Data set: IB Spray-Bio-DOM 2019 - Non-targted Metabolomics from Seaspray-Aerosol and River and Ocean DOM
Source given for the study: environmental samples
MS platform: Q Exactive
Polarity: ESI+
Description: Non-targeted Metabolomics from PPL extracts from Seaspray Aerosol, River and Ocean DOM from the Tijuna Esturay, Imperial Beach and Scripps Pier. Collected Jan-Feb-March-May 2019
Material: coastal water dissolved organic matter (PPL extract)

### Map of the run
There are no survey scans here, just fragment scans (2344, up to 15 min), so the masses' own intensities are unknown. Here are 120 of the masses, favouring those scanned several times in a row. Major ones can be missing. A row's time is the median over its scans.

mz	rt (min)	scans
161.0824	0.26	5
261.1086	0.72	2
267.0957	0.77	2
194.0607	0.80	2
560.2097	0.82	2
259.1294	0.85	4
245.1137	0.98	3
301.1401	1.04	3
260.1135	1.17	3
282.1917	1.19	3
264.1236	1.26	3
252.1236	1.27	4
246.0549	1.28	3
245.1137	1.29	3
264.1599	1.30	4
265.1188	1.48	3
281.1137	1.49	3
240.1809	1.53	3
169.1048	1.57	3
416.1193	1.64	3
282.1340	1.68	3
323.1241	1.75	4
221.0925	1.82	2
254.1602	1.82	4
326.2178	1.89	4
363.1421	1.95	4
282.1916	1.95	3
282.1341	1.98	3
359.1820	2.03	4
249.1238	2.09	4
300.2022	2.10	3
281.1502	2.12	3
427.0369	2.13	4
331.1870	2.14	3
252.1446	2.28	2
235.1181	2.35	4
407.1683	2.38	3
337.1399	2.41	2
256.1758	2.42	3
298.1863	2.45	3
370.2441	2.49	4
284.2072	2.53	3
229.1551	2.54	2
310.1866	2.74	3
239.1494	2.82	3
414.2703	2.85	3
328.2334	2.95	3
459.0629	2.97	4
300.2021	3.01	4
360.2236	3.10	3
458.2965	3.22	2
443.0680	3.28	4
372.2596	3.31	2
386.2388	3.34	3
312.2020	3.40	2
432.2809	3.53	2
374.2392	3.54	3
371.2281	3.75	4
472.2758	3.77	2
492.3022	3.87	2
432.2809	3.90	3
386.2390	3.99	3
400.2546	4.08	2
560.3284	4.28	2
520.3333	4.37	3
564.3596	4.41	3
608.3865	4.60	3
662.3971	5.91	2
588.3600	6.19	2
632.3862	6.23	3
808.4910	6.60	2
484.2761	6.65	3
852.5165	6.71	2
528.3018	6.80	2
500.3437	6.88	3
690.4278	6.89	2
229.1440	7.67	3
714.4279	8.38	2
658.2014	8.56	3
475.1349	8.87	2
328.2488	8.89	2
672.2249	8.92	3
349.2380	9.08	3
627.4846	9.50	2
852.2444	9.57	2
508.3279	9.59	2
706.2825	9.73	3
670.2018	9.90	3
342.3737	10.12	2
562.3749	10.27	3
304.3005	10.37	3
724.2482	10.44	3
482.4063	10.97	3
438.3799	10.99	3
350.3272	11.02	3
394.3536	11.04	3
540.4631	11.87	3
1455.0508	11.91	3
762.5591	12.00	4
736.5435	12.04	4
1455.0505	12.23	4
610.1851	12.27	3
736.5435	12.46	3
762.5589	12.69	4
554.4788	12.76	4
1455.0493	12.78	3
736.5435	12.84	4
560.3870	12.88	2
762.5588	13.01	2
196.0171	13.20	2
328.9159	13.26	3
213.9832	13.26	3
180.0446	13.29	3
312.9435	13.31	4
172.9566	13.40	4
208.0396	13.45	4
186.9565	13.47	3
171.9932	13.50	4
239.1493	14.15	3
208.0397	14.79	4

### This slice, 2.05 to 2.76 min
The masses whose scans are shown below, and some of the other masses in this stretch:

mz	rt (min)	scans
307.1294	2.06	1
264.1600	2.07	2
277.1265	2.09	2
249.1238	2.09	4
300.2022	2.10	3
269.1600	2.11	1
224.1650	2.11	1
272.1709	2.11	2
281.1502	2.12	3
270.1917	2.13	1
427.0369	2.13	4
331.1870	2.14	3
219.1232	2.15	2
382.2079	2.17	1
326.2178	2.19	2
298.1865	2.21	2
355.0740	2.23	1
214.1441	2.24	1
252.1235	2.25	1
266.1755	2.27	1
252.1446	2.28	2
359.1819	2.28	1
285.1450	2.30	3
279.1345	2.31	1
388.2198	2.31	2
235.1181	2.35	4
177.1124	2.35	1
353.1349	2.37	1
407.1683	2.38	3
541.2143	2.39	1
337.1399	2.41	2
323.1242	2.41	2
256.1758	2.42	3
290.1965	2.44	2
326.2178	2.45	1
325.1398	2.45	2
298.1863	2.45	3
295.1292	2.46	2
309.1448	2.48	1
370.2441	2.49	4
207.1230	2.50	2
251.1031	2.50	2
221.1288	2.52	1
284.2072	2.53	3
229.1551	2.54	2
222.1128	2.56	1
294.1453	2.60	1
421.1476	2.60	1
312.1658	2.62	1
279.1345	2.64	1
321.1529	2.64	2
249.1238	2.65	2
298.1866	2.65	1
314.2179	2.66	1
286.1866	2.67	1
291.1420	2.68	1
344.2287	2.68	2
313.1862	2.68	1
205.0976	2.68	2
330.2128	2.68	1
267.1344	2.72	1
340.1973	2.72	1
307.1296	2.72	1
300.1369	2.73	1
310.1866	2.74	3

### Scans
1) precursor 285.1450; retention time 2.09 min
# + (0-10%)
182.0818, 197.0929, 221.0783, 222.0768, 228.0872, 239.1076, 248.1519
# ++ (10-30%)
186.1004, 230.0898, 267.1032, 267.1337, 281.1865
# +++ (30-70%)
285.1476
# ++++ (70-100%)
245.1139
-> Tentative formulas, best first: C13H21N2O5+ 0.88. Top candidate: [M+H]+ of C13H20N2O5. If C13H21N2O5+: assigned ions: 267.1337 C13H19N2O4+, 245.1139 C10H17N2O5+, 228.0872 C10H14NO5+, 222.0768 C11H12NO4+, 197.0929 C9H13N2O3+, 182.0818 C9H12NO3+. Precursor loses H2O to 267.1337.

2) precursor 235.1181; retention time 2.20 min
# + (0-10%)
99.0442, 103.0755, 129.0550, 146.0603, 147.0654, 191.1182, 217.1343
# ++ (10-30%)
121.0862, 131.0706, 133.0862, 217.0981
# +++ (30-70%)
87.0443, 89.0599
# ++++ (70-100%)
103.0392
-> Tentative formulas, best first: C10H19O6+ 0.79. Top candidate: [M+H]+ of C10H18O6. If C10H19O6+: peaks explained: 147.0654 C6H11O4+, 131.0706 C6H11O3+, 129.0550 C6H9O3+, 121.0862 C5H13O3+, 103.0755 C5H11O2+, 103.0392 C4H7O3+, 99.0442 C5H7O2+, 89.0599 C4H9O2+, 87.0443 C4H7O2+. Precursor loses C6H10O4 to 89.0599.

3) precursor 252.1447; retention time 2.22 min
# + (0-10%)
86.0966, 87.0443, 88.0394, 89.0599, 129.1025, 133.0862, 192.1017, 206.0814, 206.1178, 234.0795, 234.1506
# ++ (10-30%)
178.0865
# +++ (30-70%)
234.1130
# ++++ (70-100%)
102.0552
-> Ion C10H22NO6+, likely [M+H]+ of C10H21NO6; structure open. (p = 0.99). Likely class: Carboxylic acids and derivatives.
Structure candidates for C10H21NO6 [M+H]+, most likely first:
2-[2-[2-(2-hydroxyethoxy)ethoxy]ethoxy]ethyl 2-aminoacetate, NCC(=O)OCCOCCOCCOCCO, p=0.13
not listed, p=0.87
Peak formulas, by exact mass:
102.0552 = C4H8NO2+
89.0599 = C4H9O2+

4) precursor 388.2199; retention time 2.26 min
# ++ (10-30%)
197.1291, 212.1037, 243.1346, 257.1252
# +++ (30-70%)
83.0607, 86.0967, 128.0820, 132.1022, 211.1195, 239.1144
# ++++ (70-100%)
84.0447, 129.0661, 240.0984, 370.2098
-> Ion C16H30N5O6+, likely [M+H]+ of C16H29N5O6; structure open. (p = 0.99).
Structure candidates for C16H29N5O6 [M+H]+, most likely first:
Gln-Gln-Leu, CC(C)CC(NC(=O)C(CCC(N)=O)NC(=O)C(N)CCC(N)=O)C(=O)O, p=0.28
Gln-Gln-Ile, CCC(C)C(NC(=O)C(CCC(N)=O)NC(=O)C(N)CCC(N)=O)C(=O)O, p=0.15
not listed, p=0.57
Peak formulas, by exact mass:
370.2098 = C16H28N5O5+ (loss of H2O)
257.1252 = C10H17N4O4+
243.1346 = C11H19N2O4+
240.0984 = C10H14N3O4+
239.1144 = C10H15N4O3+
212.1037 = C9H14N3O3+
211.1195 = C9H15N4O2+
197.1291 = C10H17N2O2+
132.1022 = C6H14NO2+
129.0661 = C5H9N2O2+
128.0820 = C5H10N3O+
86.0967 = C5H12N+
84.0447 = C4H6NO+
83.0607 = C4H7N2+

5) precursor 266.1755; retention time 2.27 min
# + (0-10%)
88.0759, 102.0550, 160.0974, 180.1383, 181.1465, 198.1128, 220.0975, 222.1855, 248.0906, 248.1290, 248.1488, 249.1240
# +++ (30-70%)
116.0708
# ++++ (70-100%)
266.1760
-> Best ion formula, uncertain: C15H24NO3+. (p = 0.53).
Peak formulas, by exact mass:
266.1760 = C15H24NO3+ precursor
222.1855 = C14H24NO+ (loss of CO2)
198.1128 = C10H16NO3+ (loss of C5H8)
180.1383 = C11H18NO+ (loss of C4H6O2)
160.0974 = C7H14NO3+
116.0708 = C5H10NO2+
102.0550 = C4H8NO2+
88.0759 = C4H10NO+

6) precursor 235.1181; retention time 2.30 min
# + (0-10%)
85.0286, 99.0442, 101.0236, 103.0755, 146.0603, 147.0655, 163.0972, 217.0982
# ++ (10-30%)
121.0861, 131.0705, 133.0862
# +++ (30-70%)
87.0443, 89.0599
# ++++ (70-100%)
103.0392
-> Ion C10H19O6+, likely [M+H]+ of C10H18O6; structure open. (p = 0.71).
Structure candidates, most likely first:
O=C1COCCOCCOCCOCCO1 as [M+H]+ (in silico), p=0.12
O=C(CO)OCCOCCOCCOCCO as [M+H-H2O]+, p=0.05
not listed, p=0.83
Peak formulas, by exact mass:
147.0655 = C6H11O4+ (loss of C4H8O2)
131.0705 = C6H11O3+
121.0861 = C5H13O3+
103.0755 = C5H11O2+
103.0392 = C4H7O3+
99.0442 = C5H7O2+
89.0599 = C4H9O2+
87.0443 = C4H7O2+

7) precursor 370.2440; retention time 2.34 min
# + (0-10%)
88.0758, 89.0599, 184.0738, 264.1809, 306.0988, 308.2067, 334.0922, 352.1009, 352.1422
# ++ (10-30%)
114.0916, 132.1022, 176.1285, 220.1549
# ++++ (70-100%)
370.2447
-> Ion C16H36NO8+, likely [M+H]+ of C16H35NO8; structure open. (p = 0.92).
Peak formulas, by exact mass:
370.2447 = C16H36NO8+ precursor
308.2067 = C14H30NO6+ (loss of C2H6O2)
264.1809 = C12H26NO5+
220.1549 = C10H22NO4+
176.1285 = C8H18NO3+
132.1022 = C6H14NO2+
114.0916 = C6H12NO+
89.0599 = C4H9O2+
88.0758 = C4H10NO+

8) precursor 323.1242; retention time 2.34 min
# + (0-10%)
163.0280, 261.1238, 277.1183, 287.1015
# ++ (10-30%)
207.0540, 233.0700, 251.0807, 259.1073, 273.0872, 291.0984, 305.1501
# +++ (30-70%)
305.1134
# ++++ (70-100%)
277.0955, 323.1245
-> Composition C15H19N2O6+; not identified further. (p = 0.95).
Peak formulas, by exact mass:
323.1245 = C15H19N2O6+ precursor
305.1134 = C15H17N2O5+ (loss of H2O)
291.0984 = C14H15N2O5+ (loss of CH4O)
277.1183 = C14H17N2O4+ (loss of CH2O2)
277.0955 = C14H15NO5+•
273.0872 = C14H13N2O4+
261.1238 = C14H17N2O3+ (loss of CH2O3)
259.1073 = C14H15N2O3+ (loss of CH2O2 + H2O)
207.0540 = C10H9NO4+•

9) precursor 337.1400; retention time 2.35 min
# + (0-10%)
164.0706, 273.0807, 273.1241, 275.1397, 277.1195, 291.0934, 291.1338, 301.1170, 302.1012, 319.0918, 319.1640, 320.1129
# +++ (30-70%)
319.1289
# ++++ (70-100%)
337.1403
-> Ion C16H21N2O6+, likely [M+H]+ of C16H20N2O6; structure open. (p = 0.76).
Peak formulas, by exact mass:
337.1403 = C16H21N2O6+ precursor
320.1129 = C16H18NO6+ (loss of NH3)
319.1289 = C16H19N2O5+ (loss of H2O)
291.1338 = C15H19N2O4+ (loss of CH2O2)
277.1195 = C14H17N2O4+ (loss of C2H4O2)
275.1397 = C15H19N2O3+ (loss of CH2O3)
273.1241 = C15H17N2O3+ (loss of CH2O2 + H2O)
164.0706 = C9H10NO2+

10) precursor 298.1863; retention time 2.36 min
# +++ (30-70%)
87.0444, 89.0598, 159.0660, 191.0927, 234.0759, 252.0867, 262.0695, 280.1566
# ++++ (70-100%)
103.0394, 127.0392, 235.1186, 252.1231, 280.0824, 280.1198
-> Composition C12H28NO7+; not identified further. A better scan would help confirm this.

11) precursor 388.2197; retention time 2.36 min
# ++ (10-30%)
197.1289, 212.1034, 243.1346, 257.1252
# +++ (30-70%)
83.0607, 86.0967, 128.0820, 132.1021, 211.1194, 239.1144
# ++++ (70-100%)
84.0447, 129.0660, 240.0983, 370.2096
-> Ion C16H30N5O6+, likely [M+H]+ of C16H29N5O6; structure open. (p = 0.99).
Structure candidates for C16H29N5O6 [M+H]+, most likely first:
Gln-Gln-Leu, CC(C)CC(NC(=O)C(CCC(N)=O)NC(=O)C(N)CCC(N)=O)C(=O)O, p=0.28
Gln-Gln-Ile, CCC(C)C(NC(=O)C(CCC(N)=O)NC(=O)C(N)CCC(N)=O)C(=O)O, p=0.15
not listed, p=0.57
Peak formulas, by exact mass:
370.2096 = C16H28N5O5+ (loss of H2O)
257.1252 = C10H17N4O4+
243.1346 = C11H19N2O4+
240.0983 = C10H14N3O4+
239.1144 = C10H15N4O3+
212.1034 = C9H14N3O3+
211.1194 = C9H15N4O2+
197.1289 = C10H17N2O2+
132.1021 = C6H14NO2+
129.0660 = C5H9N2O2+
128.0820 = C5H10N3O+
86.0967 = C5H12N+
84.0447 = C4H6NO+
83.0607 = C4H7N2+

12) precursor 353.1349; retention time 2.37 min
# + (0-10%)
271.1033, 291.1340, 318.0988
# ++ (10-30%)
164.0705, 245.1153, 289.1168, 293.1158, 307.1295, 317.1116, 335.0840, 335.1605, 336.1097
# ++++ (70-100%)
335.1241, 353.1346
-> Best ion formula, uncertain: C16H21N2O7+. (p = 0.60).
Peak formulas, by exact mass:
353.1346 = C16H21N2O7+ precursor
335.1241 = C16H19N2O6+ (loss of H2O)
318.0988 = C16H16NO6+ (loss of H2O + NH3)
307.1295 = C15H19N2O5+ (loss of CH2O2)
291.1340 = C15H19N2O4+ (loss of CH2O3)
289.1168 = C12H19NO7+•
164.0705 = C9H10NO2+

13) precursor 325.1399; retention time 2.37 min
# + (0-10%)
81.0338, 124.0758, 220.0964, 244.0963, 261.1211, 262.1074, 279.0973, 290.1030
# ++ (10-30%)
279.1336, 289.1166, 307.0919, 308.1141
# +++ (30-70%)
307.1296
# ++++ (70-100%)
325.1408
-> Composition C15H21N2O6+; not identified further. (p = 0.99).
Peak formulas, by exact mass:
325.1408 = C15H21N2O6+ precursor
308.1141 = C15H18NO6+ (loss of NH3)
307.1296 = C15H19N2O5+ (loss of H2O)
290.1030 = C15H16NO5+ (loss of H2O + NH3)
279.1336 = C14H19N2O4+ (loss of CH2O2)
279.0973 = C13H15N2O5+ (loss of C2H6O)
262.1074 = C14H16NO4+ (loss of CH5NO2)
220.0964 = C12H14NO3+
124.0758 = C7H10NO+
81.0338 = C5H5O+

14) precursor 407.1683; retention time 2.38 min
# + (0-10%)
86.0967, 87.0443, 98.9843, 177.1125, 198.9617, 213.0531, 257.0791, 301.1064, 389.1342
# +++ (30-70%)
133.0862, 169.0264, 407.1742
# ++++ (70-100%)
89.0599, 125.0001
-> Ion C14H32O11P+, likely [M+H]+ of C14H31O11P; structure open. (p = 0.97). Likely class: Organic phosphoric acids and derivatives.
Structure candidates for C14H31O11P [M+H]+, most likely first:
O=P(O)(O)OCCOCCOCCOCCOCCOCCOCCO (in silico), p=0.20
not listed, p=0.80
Peak formulas, by exact mass:
257.0791 = C8H18O7P+
213.0531 = C6H14O6P+
177.1125 = C8H17O4+
169.0264 = C4H10O5P+
125.0001 = C2H6O4P+
98.9843 = H4O4P+
89.0599 = C4H9O2+
87.0443 = C4H7O2+

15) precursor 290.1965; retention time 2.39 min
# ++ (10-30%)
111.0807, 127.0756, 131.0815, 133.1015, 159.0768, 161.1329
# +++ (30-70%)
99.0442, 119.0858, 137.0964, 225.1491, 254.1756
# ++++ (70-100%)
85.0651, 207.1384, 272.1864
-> Composition C14H28NO5+; not identified further. (p = 0.99).
Peak formulas, by exact mass:
272.1864 = C14H26NO4+ (loss of H2O)
254.1756 = C14H24NO3+ (loss of 2 H2O)
225.1491 = C13H21O3+
207.1384 = C13H19O2+
161.1329 = C12H17+
137.0964 = C9H13O+
127.0756 = C7H11O2+
119.0858 = C9H11+
111.0807 = C7H11O+
99.0442 = C5H7O2+
85.0651 = C5H9O+

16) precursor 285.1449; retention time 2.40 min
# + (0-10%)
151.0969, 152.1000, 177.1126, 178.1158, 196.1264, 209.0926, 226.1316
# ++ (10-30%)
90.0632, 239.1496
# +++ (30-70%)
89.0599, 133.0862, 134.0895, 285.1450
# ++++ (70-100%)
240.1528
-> Ion C13H21N2O5+, likely [M+H]+ of C13H20N2O5; structure open.

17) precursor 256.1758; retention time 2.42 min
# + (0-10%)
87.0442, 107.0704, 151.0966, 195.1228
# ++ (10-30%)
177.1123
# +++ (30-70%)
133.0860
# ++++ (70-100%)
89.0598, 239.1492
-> Best structure, with high confidence: pentaethylene glycol, OCCOCCOCCOCCOCCO (C10H22O6, [M+NH4]+). (p = 0.91). Likely class: Organooxygen compounds.
Structure candidates for C10H22O6 [M+NH4]+, most likely first:
pentaethylene glycol, OCCOCCOCCOCCOCCO, p=0.91
not listed, p=0.09
Peak formulas, by exact mass:
239.1492 = C10H23O6+ (loss of NH3)
195.1228 = C8H19O5+ (*OCCOCCOCCOCCO)
177.1123 = C8H17O4+ (*CCOCCOCCOCCO)
151.0966 = C6H15O4+ (*OCCOCCOCCO)
89.0598 = C4H9O2+ (*CCOCCO)

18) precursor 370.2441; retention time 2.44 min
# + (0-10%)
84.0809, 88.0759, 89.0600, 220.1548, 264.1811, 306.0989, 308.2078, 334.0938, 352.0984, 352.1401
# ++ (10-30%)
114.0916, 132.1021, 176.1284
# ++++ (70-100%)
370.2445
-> Ion C16H36NO8+, likely [M+H]+ of C16H35NO8; structure open. (p = 0.91).
Peak formulas, by exact mass:
370.2445 = C16H36NO8+ precursor
308.2078 = C14H30NO6+ (loss of C2H6O2)
264.1811 = C12H26NO5+
220.1548 = C10H22NO4+
176.1284 = C8H18NO3+
132.1021 = C6H14NO2+
114.0916 = C6H12NO+
89.0600 = C4H9O2+
88.0759 = C4H10NO+
84.0809 = C5H10N+

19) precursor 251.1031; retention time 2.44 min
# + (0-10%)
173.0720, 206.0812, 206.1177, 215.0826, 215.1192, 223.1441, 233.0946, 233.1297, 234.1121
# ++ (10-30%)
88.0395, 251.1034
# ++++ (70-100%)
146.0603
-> Ion C12H15N2O4+, likely [M+H]+ of C12H14N2O4; structure open. (p = 0.80).
Structure candidates for C12H14N2O4 [M+H]+, most likely first:
COC(=O)C(N)CC1(O)C(=O)Nc2ccccc21 (in silico), p=0.10
not listed, p=0.90
Peak formulas, by exact mass:
251.1034 = C12H15N2O4+ precursor
146.0603 = C9H8NO+
88.0395 = C3H6NO2+

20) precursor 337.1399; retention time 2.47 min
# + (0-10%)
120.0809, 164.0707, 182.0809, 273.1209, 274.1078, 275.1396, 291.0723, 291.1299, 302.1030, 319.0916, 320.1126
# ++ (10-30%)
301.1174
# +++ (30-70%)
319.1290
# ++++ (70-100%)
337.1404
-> Best ion formula, uncertain: C16H21N2O6+. (p = 0.85).
Peak formulas, by exact mass:
337.1404 = C16H21N2O6+ precursor
320.1126 = C16H18NO6+ (loss of NH3)
319.1290 = C16H19N2O5+ (loss of H2O)
302.1030 = C16H16NO5+ (loss of H2O + NH3)
275.1396 = C15H19N2O3+ (loss of CH2O3)
274.1078 = C15H16NO4+ (loss of CH5NO2)
273.1209 = C12H19NO6+•
182.0809 = C9H12NO3+
164.0707 = C9H10NO2+
120.0809 = C8H10N+

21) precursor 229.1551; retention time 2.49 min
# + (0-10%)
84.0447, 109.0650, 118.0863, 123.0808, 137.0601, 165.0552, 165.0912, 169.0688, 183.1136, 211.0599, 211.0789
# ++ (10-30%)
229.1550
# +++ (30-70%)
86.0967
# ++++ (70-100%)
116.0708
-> Tentatively H-Ile-Pro-OH, CCC(C)C(N)C(=O)N1CCCC1C(=O)O or a related isomer (C11H20N2O3, [M+H]+). (p = 0.51). Likely class: Carboxylic acids and derivatives.
Structure candidates for C11H20N2O3 [M+H]+, most likely first:
H-Ile-Pro-OH, CCC(C)C(N)C(=O)N1CCCC1C(=O)O, p=0.18
Leucylproline, CC(C)CC(N)C(=O)N1CCCC1C(=O)O, p=0.14
not listed, p=0.68
Peak formulas, by exact mass:
229.1550 = C11H21N2O3+ precursor
183.1136 = C9H15N2O2+ (loss of C2H6O)
116.0708 = C5H10NO2+
86.0967 = C5H12N+

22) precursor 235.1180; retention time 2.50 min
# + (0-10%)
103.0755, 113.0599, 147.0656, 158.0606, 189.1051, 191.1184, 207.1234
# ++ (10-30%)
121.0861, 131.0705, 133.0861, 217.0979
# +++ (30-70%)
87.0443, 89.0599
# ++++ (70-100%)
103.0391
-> Ion C10H19O6+, likely [M+H]+ of C10H18O6; structure open. (p = 0.71).
Structure candidates, most likely first:
O=C1COCCOCCOCCOCCO1 as [M+H]+ (in silico), p=0.12
O=C(CO)OCCOCCOCCOCCO as [M+H-H2O]+, p=0.05
not listed, p=0.83
Peak formulas, by exact mass:
207.1234 = C9H19O5+ (loss of CO)
147.0656 = C6H11O4+ (loss of C4H8O2)
131.0705 = C6H11O3+
121.0861 = C5H13O3+
113.0599 = C6H9O2+
103.0755 = C5H11O2+
103.0391 = C4H7O3+
89.0599 = C4H9O2+
87.0443 = C4H7O2+

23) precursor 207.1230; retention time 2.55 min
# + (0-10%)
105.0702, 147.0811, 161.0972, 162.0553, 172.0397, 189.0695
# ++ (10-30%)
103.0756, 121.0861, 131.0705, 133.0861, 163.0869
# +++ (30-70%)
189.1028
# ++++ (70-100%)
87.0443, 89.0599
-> By mass alone: 131.0705 C6H11O3+, 121.0861 C5H13O3+, 103.0756 C5H11O2+, 89.0599 C4H9O2+, 87.0443 C4H7O2+. Often a marker: 89.0599 (polyethylene glycol unit); isomers are possible.

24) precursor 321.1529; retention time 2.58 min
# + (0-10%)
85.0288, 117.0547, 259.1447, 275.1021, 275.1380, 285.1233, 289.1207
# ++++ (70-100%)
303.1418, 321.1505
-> Tentative formulas, best first: C18H25O3S+ 0.72. Top candidate: [M+H]+ of C18H24O3S. Precursor loses H2O to 303.1418.

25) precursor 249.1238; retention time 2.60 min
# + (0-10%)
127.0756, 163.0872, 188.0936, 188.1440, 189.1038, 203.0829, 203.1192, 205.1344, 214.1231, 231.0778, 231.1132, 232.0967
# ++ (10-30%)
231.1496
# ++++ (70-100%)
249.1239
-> Composition C13H17N2O3+; not identified further.

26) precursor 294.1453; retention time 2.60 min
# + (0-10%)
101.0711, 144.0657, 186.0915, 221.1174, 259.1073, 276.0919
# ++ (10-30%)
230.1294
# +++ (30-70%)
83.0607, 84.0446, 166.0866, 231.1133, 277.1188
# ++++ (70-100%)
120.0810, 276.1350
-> Tentatively Gln-Phe, NC(=O)CCC(N)C(=O)NC(Cc1ccccc1)C(=O)O or a related isomer (C14H19N3O4, [M+H]+). (p = 0.68). Likely class: Carboxylic acids and derivatives.
Peak formulas, by exact mass:
277.1188 = C14H17N2O4+ (loss of NH3)
276.1350 = C14H18N3O3+ (loss of H2O)
259.1073 = C14H15N2O3+ (loss of H2O + NH3)
231.1133 = C13H15N2O2+ (loss of CH5NO2)
230.1294 = C13H16N3O+ (loss of CH2O2 + H2O)
221.1174 = C13H17O3+ (loss of CH3N3O)
186.0915 = C12H12NO+
166.0866 = C9H12NO2+
144.0657 = C6H10NO3+
120.0810 = C8H10N+
101.0711 = C4H9N2O+
84.0446 = C4H6NO+
83.0607 = C4H7N2+

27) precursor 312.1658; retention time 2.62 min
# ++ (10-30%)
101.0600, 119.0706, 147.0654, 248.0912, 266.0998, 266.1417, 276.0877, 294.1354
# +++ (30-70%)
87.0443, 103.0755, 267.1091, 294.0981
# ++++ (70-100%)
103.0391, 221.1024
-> Ion C12H26NO8+, likely [M+NH4]+ of C12H22O8; structure open. (p = 0.77).
Structure candidates for C12H22O8 [M+NH4]+, most likely first:
CCOC(=O)COCCOCCOCCOCC(=O)O, p=0.18
not listed, p=0.82
Peak formulas, by exact mass:
221.1024 = C9H17O6+ (loss of C3H9NO2)
147.0654 = C6H11O4+
119.0706 = C5H11O3+
103.0755 = C5H11O2+
103.0391 = C4H7O3+
101.0600 = C5H9O2+
87.0443 = C4H7O2+

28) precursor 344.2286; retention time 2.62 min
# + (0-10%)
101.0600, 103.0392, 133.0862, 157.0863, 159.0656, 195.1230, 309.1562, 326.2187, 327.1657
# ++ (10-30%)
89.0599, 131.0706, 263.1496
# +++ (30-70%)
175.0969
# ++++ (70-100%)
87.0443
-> Tentatively heptaethylene glycol, OCCOCCOCCOCCOCCOCCOCCO or a related isomer (C14H30O8, [M+NH4]+). (p = 0.66).
Structure candidates for C14H30O8 [M+NH4]+, most likely first:
heptaethylene glycol, OCCOCCOCCOCCOCCOCCOCCO, p=0.33
not listed, p=0.67
Peak formulas, by exact mass:
263.1496 = C12H23O6+
195.1230 = C8H19O5+
175.0969 = C8H15O4+
159.0656 = C7H11O4+
157.0863 = C8H13O3+
131.0706 = C6H11O3+
103.0392 = C4H7O3+
89.0599 = C4H9O2+
87.0443 = C4H7O2+

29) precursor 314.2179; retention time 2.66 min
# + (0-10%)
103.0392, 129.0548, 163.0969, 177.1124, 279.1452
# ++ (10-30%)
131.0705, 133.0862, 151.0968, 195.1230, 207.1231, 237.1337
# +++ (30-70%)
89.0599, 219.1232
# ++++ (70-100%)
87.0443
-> Best ion formula, uncertain: C13H32NO7+. (p = 0.62).
Peak formulas, by exact mass:
237.1337 = C10H21O6+
219.1232 = C10H19O5+
195.1230 = C8H19O5+
163.0969 = C7H15O4+
151.0968 = C6H15O4+
131.0705 = C6H11O3+
129.0548 = C6H9O3+
103.0392 = C4H7O3+
89.0599 = C4H9O2+
87.0443 = C4H7O2+

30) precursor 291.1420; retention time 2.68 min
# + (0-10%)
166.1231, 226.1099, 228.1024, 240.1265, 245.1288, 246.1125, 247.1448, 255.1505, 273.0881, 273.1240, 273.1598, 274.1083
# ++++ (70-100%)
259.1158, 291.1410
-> Ion C11H24NaO7+, likely [M+Na]+ of C11H24O7; structure open. This ion alone may not settle the call. (p = 0.81).
Peak formulas, by exact mass:
291.1410 = C11H24NaO7+ precursor
259.1158 = C10H20NaO6+ (loss of CH4O)

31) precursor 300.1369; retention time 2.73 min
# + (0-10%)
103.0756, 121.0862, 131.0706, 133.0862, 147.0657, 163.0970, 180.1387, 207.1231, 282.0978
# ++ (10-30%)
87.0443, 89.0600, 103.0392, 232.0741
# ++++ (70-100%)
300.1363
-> Tentative formulas, best first: C14H23NO4P+ 0.18. Precursor loses C5H8 to 232.0741. By mass alone: 131.0706 C6H11O3+, 121.0862 C5H13O3+, 103.0756 C5H11O2+, 103.0392 C4H7O3+, 89.0600 C4H9O2+, 87.0443 C4H7O2+. Often a marker: 89.0600 (polyethylene glycol unit); isomers are possible.

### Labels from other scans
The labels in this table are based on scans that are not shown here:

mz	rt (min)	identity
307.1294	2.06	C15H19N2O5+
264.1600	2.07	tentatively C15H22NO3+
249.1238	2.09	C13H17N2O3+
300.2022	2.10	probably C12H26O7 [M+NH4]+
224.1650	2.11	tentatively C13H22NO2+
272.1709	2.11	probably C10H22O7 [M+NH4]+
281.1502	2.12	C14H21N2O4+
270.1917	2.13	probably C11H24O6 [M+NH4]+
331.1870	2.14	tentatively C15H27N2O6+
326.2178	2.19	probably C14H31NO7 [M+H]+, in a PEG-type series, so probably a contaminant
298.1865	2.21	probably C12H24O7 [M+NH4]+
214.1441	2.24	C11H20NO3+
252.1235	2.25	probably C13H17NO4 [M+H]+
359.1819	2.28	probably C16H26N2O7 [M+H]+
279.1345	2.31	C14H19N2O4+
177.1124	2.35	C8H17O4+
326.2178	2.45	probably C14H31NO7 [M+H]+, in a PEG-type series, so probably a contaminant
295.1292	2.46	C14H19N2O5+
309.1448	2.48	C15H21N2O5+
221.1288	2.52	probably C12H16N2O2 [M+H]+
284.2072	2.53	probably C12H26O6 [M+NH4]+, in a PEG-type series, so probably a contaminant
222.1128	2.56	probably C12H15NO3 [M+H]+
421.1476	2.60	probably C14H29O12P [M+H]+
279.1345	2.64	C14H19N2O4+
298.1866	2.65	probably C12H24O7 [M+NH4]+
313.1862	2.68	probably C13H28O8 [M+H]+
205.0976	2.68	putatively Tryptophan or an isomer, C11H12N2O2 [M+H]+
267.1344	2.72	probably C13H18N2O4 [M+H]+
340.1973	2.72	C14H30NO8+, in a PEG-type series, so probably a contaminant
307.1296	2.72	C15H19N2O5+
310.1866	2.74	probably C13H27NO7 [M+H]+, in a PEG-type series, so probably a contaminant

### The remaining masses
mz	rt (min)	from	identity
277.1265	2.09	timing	probably [M+Na]+ of the molecule that gives 272.1709 (C10H22O7)
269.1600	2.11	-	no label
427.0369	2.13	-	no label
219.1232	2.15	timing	probably [M+H-2H2O]+ of the molecule that gives 272.1709 (C10H22O7)
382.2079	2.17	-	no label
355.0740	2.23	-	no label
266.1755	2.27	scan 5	tentatively C15H24NO3+
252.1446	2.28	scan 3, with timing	probably [M+NH4]+ of the molecule that gives 235.1181 (C10H18O6)
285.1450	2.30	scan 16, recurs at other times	probably C13H20N2O5 [M+H]+ (perhaps background, or a peak's tail)
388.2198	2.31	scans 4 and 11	probably C16H29N5O6 [M+H]+
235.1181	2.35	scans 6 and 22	probably C10H18O6 [M+H]+
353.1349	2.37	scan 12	tentatively C16H21N2O7+
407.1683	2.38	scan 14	probably C14H31O11P [M+H]+
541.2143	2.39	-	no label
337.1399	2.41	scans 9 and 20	probably C16H20N2O6 [M+H]+
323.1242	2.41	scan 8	C15H19N2O6+
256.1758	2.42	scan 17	pentaethylene glycol, C10H22O6 [M+NH4]+, usually a lab contaminant
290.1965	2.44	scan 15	C14H28NO5+
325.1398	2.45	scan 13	C15H21N2O6+
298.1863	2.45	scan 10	probably C12H28NO7+
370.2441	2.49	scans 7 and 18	probably C16H35NO8 [M+H]+, in a PEG-type series, so probably a contaminant
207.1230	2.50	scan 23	no label
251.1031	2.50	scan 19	probably C12H14N2O4 [M+H]+
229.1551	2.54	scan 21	tentatively H-Ile-Pro-OH or an isomer, C11H20N2O3 [M+H]+
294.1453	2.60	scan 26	tentatively Gln-Phe or an isomer, C14H19N3O4 [M+H]+
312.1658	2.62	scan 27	probably C12H22O8 [M+NH4]+
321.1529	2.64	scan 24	no label
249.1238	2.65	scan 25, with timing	probably [M+H-H2O]+ of the molecule that gives 267.1344 (C13H18N2O4)
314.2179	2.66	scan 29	tentatively C13H32NO7+, in a PEG-type series, so probably a contaminant
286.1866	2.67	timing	probably [M+NH4]+ of the molecule that gives 291.1420 (C11H24O7)
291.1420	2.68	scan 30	probably C11H24O7 [M+Na]+
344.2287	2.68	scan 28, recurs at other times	tentatively heptaethylene glycol or an isomer, C14H30O8 [M+NH4]+, usually a lab contaminant (perhaps background, or a peak's tail)
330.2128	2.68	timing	probably [M+NH4]+ of the molecule that gives 313.1862 (C13H28O8)
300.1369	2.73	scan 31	no label

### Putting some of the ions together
- At 2.11 min, 3 masses probably come from one molecule, C10H22O7: 272.1709 [M+NH4]+, 277.1265 [M+Na]+ and 219.1232 [M+H-2H2O]+.
- At 2.35 min, 2 masses probably come from one molecule, C10H18O6: 235.1181 [M+H]+ and 252.1446 [M+NH4]+.
- At 2.68 min, 2 masses probably come from one molecule, C11H24O7: 291.1420 [M+Na]+ and 286.1866 [M+NH4]+.
- At 2.68 min, 2 masses probably come from one molecule, C13H28O8: 313.1862 [M+H]+ and 330.2128 [M+NH4]+.
- At 2.72 min, 2 masses probably come from one molecule, C13H18N2O4: 267.1344 [M+H]+ and 249.1238 [M+H-H2O]+.